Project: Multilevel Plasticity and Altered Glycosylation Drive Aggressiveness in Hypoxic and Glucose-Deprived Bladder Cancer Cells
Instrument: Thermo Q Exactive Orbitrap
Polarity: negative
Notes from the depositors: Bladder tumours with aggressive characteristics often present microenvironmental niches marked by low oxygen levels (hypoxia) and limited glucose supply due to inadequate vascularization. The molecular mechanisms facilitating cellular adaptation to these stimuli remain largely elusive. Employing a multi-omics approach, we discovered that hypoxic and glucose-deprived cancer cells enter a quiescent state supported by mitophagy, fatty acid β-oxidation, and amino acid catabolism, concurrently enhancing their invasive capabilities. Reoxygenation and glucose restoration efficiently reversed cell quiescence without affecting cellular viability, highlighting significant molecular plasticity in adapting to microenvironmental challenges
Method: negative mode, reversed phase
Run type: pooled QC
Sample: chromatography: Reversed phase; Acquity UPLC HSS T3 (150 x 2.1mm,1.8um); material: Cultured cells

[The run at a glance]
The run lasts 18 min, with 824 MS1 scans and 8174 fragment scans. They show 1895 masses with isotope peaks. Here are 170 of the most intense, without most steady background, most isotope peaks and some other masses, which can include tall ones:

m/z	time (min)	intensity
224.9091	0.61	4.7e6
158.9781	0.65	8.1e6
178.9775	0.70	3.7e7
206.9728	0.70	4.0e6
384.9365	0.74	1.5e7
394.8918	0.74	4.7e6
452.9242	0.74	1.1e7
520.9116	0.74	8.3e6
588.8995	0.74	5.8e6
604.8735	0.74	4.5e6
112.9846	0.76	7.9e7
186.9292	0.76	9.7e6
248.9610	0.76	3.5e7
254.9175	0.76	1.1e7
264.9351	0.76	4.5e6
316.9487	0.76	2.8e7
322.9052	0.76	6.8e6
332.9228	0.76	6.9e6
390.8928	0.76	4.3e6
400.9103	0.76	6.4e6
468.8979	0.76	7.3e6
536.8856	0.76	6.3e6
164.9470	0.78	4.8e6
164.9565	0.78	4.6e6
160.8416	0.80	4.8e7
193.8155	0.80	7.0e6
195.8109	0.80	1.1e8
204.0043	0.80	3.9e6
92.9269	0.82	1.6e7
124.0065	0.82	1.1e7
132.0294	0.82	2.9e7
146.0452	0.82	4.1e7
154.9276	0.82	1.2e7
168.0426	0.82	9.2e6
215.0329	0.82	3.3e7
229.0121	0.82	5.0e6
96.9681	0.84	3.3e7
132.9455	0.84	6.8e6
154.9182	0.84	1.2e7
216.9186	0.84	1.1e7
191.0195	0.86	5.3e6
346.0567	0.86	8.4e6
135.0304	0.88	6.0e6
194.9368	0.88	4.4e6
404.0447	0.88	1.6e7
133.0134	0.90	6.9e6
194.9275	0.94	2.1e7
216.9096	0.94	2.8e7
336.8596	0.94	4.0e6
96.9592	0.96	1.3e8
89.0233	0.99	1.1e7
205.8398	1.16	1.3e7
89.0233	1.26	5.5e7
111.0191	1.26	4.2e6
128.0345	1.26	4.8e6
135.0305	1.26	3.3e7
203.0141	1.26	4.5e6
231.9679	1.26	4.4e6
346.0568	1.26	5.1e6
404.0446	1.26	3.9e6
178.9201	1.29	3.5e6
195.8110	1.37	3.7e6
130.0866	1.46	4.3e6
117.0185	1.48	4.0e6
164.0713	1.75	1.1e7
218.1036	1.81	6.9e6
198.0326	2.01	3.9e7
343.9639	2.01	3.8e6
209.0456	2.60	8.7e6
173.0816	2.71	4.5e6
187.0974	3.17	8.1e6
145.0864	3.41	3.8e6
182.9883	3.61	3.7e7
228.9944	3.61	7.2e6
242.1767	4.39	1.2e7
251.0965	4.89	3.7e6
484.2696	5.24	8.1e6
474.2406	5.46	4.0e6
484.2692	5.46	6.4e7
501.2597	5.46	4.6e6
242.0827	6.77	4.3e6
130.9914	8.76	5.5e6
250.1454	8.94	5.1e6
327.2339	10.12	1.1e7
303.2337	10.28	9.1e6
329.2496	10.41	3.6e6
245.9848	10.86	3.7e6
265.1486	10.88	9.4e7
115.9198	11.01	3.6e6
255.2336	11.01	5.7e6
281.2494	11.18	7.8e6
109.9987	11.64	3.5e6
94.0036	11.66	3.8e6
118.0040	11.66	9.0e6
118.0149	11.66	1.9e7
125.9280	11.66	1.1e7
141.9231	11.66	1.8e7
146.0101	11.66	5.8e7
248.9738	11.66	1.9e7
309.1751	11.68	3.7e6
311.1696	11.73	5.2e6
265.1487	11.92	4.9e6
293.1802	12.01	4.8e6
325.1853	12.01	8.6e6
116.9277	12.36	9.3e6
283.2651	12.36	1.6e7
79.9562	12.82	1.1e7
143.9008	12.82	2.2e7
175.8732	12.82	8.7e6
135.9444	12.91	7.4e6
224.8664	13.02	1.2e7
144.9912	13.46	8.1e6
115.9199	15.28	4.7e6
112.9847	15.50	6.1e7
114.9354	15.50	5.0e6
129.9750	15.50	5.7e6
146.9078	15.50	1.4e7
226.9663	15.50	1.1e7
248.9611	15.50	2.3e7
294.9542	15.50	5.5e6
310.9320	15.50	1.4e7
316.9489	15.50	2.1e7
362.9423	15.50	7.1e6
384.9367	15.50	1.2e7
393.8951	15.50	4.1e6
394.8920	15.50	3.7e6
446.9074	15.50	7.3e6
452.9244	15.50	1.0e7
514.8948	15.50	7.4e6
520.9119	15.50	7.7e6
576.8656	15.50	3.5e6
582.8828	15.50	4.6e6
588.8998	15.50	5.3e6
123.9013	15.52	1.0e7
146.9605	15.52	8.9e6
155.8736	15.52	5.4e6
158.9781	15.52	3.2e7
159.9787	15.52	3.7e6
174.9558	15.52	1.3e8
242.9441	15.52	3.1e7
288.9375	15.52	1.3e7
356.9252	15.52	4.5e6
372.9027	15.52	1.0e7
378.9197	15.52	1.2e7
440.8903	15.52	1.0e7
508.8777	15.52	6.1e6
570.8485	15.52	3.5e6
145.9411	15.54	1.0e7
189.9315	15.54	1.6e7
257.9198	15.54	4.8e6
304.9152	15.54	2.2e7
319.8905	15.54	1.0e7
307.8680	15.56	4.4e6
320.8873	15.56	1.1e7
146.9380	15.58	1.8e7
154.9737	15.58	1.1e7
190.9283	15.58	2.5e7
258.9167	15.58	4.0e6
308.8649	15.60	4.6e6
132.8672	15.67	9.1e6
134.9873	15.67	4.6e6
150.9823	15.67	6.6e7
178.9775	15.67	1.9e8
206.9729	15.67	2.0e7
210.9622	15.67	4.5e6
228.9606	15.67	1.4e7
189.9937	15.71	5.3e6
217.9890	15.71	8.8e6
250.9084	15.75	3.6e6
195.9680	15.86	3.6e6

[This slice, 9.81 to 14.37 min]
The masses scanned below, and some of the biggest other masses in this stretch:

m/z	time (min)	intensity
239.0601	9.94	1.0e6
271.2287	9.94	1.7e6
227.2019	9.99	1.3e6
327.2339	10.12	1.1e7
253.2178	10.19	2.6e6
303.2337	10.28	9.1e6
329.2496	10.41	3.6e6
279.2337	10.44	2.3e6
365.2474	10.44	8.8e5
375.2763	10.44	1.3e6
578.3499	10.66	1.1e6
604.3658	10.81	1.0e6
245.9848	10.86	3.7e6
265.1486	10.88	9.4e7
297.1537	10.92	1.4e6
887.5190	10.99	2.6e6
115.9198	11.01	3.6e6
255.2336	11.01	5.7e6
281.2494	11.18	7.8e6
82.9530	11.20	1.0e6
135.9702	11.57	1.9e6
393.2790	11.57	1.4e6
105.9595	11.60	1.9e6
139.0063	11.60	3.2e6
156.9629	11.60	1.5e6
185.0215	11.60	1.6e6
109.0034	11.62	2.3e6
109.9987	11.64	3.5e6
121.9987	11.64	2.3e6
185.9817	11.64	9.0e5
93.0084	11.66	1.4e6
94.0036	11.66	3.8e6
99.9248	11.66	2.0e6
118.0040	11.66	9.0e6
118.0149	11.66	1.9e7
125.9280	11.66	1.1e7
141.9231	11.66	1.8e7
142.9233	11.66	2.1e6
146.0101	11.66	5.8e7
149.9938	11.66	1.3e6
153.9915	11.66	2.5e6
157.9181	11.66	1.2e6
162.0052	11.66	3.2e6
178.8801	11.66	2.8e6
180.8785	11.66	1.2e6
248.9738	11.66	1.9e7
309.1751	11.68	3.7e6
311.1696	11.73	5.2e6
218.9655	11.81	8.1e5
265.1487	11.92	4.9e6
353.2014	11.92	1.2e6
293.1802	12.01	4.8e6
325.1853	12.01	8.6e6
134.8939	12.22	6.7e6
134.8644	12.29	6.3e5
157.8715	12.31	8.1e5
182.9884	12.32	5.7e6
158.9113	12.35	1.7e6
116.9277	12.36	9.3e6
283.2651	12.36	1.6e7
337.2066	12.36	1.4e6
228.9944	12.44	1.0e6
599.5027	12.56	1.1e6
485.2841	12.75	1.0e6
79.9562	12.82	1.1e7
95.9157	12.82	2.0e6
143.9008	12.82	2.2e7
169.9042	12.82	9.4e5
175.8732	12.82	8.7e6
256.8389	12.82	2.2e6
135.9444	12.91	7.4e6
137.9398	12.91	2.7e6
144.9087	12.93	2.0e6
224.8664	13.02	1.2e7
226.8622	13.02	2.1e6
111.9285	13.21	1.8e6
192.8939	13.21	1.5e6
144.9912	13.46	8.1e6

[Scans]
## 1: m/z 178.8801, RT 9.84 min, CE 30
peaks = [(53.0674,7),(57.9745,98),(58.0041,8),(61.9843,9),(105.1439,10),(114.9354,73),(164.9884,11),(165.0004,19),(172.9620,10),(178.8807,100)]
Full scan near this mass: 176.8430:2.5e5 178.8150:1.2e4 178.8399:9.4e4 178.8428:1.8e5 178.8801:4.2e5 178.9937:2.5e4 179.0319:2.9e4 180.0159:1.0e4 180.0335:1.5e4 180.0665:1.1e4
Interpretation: Likely inorganic or metal-containing ion. A better scan would help confirm this.

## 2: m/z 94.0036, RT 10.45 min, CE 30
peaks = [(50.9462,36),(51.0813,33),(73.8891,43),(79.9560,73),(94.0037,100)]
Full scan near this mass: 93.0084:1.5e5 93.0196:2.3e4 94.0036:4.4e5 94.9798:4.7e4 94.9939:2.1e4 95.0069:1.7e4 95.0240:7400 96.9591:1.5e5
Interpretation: Likely inorganic or metal-containing ion.

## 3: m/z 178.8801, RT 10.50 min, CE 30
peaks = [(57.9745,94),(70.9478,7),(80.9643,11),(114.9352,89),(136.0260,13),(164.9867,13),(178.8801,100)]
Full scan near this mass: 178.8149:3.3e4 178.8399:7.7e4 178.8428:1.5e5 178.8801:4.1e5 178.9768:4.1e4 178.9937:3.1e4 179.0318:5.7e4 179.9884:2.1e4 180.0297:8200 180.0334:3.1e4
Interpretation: Likely inorganic or metal-containing ion.

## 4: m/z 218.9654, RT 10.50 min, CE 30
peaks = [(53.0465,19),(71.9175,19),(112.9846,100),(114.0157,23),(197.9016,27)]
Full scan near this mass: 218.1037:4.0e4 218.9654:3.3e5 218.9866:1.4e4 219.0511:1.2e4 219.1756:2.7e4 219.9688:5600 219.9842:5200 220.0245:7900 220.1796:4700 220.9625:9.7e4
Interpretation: Likely inorganic or metal-containing ion.

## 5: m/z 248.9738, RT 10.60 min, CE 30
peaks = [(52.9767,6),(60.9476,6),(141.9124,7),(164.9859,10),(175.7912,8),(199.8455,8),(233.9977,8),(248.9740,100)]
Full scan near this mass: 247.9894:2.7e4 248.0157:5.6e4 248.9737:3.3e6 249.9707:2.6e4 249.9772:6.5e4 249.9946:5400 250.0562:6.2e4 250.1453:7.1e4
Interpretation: Likely inorganic or metal-containing ion.

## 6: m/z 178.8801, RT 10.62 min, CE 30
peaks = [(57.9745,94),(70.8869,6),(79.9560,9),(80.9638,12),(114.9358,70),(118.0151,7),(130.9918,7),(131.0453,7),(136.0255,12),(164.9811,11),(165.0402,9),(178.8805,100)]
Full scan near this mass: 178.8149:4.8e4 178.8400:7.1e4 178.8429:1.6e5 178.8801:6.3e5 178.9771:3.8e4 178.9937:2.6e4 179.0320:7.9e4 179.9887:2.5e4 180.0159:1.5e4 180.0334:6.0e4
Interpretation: Likely inorganic or metal-containing ion.

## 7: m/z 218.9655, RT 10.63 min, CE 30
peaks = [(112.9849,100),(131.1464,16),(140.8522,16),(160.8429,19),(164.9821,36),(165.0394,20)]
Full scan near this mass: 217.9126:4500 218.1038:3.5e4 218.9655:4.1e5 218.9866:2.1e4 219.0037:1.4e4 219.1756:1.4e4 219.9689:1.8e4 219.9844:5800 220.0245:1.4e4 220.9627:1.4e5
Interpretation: Likely inorganic or metal-containing ion.

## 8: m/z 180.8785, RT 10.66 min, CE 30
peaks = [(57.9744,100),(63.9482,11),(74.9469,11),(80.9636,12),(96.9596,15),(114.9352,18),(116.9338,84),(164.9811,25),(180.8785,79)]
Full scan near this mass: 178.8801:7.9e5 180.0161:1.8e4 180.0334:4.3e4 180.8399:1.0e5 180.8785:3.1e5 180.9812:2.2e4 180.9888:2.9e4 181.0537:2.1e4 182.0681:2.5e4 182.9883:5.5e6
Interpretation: Likely inorganic or metal-containing ion.

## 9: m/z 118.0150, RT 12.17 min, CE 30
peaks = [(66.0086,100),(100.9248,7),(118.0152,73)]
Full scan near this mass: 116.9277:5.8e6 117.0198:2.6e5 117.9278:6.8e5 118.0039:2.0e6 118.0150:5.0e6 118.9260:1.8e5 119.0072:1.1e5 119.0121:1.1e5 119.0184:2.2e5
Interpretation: The ion is C3H4NO4-. A better scan would help confirm this.

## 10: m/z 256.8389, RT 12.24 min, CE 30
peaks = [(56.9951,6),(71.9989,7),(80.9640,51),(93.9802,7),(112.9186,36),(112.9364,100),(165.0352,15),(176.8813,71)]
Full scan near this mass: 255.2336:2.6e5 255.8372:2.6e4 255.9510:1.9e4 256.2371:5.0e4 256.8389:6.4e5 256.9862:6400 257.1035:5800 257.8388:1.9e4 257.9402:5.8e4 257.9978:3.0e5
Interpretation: Likely inorganic or metal-containing ion.

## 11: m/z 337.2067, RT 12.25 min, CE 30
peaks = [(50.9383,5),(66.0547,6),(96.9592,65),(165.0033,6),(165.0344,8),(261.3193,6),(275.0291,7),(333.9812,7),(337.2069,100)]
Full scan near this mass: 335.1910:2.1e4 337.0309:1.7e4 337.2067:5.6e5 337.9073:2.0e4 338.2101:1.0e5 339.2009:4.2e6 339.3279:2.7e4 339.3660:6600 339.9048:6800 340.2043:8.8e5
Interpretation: The ion is C16H33O5S-. A better scan would help confirm this.

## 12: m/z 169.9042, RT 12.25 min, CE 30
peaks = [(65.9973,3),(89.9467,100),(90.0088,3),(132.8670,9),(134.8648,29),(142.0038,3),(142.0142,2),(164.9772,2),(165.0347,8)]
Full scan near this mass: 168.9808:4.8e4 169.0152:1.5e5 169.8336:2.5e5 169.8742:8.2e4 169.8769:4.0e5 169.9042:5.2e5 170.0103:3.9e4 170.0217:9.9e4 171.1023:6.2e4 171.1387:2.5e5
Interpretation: Likely inorganic or metal-containing ion. The spectrum may be mixed.

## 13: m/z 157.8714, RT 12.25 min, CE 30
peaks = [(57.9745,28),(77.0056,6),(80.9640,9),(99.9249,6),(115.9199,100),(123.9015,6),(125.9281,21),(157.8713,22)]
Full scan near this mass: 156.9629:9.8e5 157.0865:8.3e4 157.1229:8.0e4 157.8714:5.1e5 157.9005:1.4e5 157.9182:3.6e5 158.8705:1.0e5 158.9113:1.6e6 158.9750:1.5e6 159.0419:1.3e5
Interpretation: Likely inorganic or metal-containing ion. The spectrum may be mixed.

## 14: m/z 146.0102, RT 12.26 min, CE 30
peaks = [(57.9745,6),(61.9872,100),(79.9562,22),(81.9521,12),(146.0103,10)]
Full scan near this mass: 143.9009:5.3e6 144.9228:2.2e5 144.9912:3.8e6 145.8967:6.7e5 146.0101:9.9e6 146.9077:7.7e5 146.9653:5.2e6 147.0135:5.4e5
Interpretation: Likely inorganic or metal-containing ion.

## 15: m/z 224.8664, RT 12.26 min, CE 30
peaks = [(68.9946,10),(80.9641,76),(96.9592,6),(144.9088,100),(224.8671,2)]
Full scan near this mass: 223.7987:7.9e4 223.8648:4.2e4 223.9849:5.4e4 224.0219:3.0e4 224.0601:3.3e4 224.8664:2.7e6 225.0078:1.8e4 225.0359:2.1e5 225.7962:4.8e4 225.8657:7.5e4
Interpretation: Likely inorganic or metal-containing ion.

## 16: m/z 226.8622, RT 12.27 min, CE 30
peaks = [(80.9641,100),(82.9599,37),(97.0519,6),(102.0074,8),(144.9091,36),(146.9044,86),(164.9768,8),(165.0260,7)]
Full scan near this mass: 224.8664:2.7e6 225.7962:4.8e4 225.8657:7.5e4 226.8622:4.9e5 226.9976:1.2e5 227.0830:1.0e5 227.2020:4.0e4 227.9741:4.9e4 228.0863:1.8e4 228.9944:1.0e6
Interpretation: Likely inorganic or metal-containing ion.

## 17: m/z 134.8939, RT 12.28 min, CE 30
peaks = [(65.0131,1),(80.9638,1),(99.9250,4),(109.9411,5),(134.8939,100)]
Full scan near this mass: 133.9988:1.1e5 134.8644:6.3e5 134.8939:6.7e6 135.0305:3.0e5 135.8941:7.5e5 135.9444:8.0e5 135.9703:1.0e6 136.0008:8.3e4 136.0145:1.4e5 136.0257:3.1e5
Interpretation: Likely inorganic or metal-containing ion.

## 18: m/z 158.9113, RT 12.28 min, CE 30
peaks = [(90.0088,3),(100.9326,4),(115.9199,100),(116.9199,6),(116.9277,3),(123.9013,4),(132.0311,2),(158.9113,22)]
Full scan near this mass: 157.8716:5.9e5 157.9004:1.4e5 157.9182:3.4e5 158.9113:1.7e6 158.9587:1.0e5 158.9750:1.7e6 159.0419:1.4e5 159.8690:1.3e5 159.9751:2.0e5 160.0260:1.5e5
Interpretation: Likely inorganic or metal-containing ion. The spectrum may be mixed.

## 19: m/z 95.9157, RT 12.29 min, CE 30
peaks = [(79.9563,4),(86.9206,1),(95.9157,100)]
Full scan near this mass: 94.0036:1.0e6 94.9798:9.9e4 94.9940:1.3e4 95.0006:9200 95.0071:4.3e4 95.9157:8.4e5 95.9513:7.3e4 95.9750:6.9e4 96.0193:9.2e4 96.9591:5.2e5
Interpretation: Likely inorganic or metal-containing ion.

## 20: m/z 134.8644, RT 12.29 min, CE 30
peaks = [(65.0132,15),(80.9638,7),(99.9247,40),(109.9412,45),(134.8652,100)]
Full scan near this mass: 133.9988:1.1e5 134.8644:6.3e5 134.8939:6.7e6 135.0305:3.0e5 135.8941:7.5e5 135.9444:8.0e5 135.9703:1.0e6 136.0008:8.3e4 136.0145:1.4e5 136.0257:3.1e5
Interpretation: Likely inorganic or metal-containing ion. The spectrum may be mixed.

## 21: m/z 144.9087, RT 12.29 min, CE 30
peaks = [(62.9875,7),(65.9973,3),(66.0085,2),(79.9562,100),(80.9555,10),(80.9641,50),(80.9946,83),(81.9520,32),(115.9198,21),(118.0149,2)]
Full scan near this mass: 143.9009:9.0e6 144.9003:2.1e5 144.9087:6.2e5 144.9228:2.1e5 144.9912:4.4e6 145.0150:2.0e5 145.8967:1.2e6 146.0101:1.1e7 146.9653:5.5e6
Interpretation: Likely inorganic or metal-containing ion. The spectrum may be mixed.

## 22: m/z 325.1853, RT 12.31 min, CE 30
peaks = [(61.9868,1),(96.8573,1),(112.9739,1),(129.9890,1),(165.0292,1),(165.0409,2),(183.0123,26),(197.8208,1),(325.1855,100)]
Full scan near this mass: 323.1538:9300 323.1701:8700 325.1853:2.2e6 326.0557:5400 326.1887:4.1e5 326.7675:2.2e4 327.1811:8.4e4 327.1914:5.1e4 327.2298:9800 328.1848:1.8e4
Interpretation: C18H29O3S-; most likely C18H30O3S as [M-H]-. No structure assigned. A better scan would help confirm this.
Peak formulas, by exact mass: 183.0123 C8H7O3S- (loss of C10H22); 325.1855 C18H29O3S- (precursor)
Ranked candidates for C18H30O3S [M-H]-: Dodecylbenzenesulfonic acid, CCCCCCCCCCCCc1ccc(S(=O)(=O)O)cc1, p=44%; 4-dodecan-3-ylbenzenesulfonic acid, CCCCCCCCCC(CC)c1ccc(S(=O)(=O)O)cc1, p=11%; not listed, p=45%

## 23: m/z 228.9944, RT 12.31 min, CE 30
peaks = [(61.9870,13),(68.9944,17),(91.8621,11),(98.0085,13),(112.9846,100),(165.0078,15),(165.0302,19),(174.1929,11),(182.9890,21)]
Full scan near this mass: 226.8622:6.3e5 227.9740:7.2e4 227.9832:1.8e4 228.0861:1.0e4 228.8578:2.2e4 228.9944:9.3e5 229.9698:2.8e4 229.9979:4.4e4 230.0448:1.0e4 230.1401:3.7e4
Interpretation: The ion is C4H3F6O4-.

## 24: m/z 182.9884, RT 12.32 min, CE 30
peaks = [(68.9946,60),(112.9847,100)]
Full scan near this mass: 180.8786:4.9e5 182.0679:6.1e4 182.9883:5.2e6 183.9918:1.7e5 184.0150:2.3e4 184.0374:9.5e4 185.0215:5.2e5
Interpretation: Best ion formula, uncertain: C3HF6O2-.

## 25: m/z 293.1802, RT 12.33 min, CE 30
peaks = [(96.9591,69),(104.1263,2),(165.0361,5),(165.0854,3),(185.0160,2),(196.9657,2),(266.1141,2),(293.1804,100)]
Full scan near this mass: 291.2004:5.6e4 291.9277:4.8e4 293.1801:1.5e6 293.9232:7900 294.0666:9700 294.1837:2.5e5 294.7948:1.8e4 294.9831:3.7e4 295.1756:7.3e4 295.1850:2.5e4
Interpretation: The ion is C14H29O4S-. A better scan would help confirm this.

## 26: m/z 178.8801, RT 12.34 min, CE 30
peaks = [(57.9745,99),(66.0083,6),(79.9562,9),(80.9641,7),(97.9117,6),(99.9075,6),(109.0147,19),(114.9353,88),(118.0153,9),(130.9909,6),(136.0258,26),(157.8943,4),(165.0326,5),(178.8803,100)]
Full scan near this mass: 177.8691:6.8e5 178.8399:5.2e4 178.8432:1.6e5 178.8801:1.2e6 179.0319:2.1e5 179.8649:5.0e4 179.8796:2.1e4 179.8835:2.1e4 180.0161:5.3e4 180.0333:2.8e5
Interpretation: Likely inorganic or metal-containing ion.

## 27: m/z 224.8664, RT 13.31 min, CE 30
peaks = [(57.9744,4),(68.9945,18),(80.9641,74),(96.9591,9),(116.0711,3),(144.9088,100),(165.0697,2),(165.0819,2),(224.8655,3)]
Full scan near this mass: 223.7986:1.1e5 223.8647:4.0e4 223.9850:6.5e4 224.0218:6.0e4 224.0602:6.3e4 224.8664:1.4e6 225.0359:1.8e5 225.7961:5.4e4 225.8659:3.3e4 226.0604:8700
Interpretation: Likely inorganic or metal-containing ion.

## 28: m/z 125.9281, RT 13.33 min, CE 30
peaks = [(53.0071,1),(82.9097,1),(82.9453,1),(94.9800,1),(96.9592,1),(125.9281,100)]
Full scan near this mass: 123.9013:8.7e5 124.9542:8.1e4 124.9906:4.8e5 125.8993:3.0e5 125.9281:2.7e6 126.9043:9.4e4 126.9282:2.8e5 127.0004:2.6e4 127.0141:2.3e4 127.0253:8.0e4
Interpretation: Likely inorganic or metal-containing ion.

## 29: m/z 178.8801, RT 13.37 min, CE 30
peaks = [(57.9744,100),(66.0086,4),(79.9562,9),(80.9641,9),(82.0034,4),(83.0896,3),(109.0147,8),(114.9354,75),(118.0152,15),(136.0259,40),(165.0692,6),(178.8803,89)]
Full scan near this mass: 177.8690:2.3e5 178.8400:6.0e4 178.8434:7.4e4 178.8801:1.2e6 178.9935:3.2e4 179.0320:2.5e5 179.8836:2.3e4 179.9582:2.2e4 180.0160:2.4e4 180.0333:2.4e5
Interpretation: Likely inorganic or metal-containing ion.

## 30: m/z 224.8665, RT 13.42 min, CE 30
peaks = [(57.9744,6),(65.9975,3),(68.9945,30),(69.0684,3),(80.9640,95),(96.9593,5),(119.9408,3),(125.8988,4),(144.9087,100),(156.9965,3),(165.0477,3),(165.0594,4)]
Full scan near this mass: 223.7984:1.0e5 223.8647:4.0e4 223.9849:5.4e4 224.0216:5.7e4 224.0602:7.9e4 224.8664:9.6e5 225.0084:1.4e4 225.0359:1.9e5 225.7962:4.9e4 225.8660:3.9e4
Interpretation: Likely inorganic or metal-containing ion.

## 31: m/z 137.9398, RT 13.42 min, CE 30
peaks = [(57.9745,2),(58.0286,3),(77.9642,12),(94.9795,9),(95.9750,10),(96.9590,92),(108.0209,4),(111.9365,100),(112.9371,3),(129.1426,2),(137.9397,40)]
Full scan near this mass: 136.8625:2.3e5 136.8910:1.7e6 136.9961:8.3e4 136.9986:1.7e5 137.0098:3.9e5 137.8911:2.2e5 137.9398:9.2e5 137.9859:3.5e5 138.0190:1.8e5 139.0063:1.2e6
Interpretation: Likely inorganic or metal-containing ion. The spectrum may be mixed.

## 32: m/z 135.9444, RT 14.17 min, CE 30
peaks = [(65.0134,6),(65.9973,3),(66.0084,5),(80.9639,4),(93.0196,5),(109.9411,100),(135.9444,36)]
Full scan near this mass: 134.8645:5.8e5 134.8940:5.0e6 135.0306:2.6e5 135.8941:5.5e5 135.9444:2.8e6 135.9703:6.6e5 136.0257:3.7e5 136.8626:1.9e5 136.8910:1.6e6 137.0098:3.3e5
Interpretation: Likely inorganic or metal-containing ion. A better scan would help confirm this.

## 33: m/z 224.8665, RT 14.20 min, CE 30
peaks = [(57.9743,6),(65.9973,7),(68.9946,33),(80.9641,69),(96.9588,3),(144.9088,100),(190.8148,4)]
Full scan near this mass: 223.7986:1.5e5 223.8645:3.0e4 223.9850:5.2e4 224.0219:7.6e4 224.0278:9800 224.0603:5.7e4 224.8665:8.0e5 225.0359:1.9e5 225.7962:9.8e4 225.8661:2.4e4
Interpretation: Likely inorganic or metal-containing ion.

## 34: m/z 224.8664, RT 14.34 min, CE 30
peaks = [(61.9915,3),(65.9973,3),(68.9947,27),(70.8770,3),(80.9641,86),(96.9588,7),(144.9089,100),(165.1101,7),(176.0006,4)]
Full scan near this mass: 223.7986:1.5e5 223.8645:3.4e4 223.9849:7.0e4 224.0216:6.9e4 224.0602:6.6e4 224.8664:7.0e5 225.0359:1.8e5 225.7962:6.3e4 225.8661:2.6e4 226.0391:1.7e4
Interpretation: Likely inorganic or metal-containing ion.

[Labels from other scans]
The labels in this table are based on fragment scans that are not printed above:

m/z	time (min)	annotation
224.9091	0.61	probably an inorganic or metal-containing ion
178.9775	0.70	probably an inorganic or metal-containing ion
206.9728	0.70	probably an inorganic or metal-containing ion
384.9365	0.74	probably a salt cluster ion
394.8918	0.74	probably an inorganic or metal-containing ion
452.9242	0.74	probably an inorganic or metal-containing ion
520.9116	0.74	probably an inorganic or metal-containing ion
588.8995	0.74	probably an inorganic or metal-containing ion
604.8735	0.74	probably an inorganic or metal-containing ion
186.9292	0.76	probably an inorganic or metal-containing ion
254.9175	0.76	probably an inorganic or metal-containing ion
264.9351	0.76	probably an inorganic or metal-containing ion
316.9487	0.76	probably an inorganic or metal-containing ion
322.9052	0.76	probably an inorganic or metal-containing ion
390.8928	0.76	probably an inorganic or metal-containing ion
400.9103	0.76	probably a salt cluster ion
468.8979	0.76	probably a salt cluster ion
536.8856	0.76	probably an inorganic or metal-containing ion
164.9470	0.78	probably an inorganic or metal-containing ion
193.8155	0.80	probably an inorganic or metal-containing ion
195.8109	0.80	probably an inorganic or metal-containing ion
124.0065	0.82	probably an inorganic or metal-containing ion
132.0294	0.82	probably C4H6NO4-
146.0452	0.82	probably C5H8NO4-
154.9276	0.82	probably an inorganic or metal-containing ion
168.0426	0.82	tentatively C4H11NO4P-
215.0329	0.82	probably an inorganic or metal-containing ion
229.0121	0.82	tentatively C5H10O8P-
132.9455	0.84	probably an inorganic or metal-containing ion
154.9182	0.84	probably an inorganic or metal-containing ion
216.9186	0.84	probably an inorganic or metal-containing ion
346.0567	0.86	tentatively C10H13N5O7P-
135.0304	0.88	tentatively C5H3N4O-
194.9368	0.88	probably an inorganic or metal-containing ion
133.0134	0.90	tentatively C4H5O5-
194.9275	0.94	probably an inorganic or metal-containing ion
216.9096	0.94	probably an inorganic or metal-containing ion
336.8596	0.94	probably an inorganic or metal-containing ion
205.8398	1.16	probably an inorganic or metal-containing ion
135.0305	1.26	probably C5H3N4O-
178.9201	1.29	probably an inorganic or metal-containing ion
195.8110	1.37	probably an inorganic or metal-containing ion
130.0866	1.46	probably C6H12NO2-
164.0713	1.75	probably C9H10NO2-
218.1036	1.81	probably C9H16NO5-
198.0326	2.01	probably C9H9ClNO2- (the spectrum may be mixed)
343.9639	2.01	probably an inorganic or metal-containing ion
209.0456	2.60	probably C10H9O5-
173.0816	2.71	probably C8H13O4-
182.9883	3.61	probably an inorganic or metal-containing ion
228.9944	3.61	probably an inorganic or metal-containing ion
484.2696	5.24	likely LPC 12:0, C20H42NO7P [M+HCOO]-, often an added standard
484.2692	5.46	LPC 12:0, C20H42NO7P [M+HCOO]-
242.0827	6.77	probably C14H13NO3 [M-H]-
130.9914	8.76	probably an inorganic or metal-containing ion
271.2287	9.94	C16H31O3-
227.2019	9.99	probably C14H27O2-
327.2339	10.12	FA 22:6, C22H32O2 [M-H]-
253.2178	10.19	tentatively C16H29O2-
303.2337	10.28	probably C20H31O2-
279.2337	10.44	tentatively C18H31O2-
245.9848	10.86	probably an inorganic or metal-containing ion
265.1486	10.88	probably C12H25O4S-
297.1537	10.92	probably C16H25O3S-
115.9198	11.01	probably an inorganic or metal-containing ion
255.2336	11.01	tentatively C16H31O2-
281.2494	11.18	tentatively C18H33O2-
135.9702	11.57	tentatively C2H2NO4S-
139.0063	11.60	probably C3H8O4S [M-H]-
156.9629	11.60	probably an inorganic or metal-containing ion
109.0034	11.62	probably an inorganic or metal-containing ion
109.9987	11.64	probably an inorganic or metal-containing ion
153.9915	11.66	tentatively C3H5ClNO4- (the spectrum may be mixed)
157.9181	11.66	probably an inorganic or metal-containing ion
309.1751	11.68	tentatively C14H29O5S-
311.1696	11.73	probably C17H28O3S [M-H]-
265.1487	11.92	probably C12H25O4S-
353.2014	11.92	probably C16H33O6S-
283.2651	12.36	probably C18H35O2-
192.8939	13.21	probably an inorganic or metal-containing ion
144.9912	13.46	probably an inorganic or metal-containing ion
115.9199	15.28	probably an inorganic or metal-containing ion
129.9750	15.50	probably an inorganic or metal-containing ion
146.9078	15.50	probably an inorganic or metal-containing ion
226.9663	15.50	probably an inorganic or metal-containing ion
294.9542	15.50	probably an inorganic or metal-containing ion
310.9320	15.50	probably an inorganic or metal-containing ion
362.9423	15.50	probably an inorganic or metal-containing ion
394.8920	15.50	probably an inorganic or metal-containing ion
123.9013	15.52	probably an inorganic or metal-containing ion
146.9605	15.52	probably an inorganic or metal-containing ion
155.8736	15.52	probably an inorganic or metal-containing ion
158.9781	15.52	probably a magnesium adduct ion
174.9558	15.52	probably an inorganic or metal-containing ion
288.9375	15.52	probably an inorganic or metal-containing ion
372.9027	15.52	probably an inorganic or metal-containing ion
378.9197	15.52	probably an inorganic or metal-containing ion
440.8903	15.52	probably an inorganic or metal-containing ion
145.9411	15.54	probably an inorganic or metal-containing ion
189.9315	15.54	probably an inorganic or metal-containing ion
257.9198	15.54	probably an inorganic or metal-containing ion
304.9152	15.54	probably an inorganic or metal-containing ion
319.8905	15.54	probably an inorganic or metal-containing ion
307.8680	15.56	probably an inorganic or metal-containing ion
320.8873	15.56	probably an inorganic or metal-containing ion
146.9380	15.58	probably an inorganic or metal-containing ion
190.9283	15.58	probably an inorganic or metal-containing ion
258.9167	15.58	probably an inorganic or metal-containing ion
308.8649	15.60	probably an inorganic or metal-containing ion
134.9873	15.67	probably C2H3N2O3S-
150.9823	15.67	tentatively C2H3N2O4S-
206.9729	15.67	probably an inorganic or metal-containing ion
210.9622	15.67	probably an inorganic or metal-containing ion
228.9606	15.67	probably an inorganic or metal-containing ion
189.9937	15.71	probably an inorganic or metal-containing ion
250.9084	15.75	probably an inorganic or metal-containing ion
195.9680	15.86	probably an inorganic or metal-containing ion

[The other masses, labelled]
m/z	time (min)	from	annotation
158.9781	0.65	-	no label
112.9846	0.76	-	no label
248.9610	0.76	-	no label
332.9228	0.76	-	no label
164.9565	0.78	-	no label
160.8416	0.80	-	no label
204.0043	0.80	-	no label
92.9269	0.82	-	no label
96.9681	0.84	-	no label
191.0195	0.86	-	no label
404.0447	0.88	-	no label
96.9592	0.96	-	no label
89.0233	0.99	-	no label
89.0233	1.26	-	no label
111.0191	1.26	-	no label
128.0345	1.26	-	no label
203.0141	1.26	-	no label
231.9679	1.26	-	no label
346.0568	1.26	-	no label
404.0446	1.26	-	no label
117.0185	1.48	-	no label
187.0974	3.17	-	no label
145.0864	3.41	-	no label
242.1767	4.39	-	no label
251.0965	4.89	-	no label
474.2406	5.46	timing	probably [M+Cl]- of the molecule that gives 484.2692 (LPC 12:0)
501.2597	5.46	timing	probably [M+NO3]- of the molecule that gives 484.2692 (LPC 12:0)
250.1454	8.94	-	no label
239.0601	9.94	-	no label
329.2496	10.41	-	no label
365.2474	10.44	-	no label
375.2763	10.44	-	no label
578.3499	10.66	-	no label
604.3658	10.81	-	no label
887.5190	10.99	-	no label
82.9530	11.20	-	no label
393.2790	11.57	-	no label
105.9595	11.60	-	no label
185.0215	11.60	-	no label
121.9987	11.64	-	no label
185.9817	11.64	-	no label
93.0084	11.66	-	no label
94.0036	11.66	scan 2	probably an inorganic or metal-containing ion
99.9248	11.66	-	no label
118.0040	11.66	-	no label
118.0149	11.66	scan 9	probably C3H4NO4-
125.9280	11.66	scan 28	probably an inorganic or metal-containing ion
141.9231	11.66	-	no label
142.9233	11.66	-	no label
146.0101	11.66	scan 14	probably an inorganic or metal-containing ion
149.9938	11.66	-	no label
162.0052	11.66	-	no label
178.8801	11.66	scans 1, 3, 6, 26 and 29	probably an inorganic or metal-containing ion
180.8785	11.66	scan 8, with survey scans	probably an isotope peak of 178.8801
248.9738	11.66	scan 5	probably an inorganic or metal-containing ion
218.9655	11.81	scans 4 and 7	probably an inorganic or metal-containing ion
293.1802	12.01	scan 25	probably C14H29O4S-
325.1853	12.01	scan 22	probably C18H30O3S [M-H]-
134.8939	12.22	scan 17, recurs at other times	probably an inorganic or metal-containing ion (perhaps background, or a peak's tail)
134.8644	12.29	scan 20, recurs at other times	probably an inorganic or metal-containing ion (perhaps background, or a peak's tail)
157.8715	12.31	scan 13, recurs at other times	probably an inorganic or metal-containing ion (perhaps background, or a peak's tail)
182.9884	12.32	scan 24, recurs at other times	tentatively C3HF6O2- (perhaps background, or a peak's tail)
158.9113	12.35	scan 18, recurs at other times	probably an inorganic or metal-containing ion (perhaps background, or a peak's tail)
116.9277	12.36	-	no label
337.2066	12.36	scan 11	probably C16H33O5S-
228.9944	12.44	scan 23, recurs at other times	probably C4H3F6O4- (perhaps background, or a peak's tail)
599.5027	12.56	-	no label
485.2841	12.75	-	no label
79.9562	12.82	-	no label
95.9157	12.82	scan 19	probably an inorganic or metal-containing ion
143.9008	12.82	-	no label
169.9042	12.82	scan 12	probably an inorganic or metal-containing ion
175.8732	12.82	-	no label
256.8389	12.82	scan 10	probably an inorganic or metal-containing ion
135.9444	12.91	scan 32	probably an inorganic or metal-containing ion
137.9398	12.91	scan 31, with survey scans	probably an isotope peak of 135.9444
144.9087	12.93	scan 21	probably an inorganic or metal-containing ion
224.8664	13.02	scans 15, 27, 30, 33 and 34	probably an inorganic or metal-containing ion
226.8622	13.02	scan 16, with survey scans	probably an isotope peak of 224.8664
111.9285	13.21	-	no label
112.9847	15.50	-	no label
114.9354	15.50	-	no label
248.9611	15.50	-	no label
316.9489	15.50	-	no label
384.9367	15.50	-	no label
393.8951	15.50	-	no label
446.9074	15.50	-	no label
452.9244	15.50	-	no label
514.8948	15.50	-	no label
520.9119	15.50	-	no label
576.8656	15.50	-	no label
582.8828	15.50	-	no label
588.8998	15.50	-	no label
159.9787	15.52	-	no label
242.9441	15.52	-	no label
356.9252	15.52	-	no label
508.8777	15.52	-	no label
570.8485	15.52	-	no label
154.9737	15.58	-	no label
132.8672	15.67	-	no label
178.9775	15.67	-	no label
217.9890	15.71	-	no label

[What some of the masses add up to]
- At 5.46 min, 3 masses probably come from one molecule, LPC 12:0 (C20H42NO7P): 484.2692 [M+HCOO]-, 474.2406 [M+Cl]- and 501.2597 [M+NO3]-.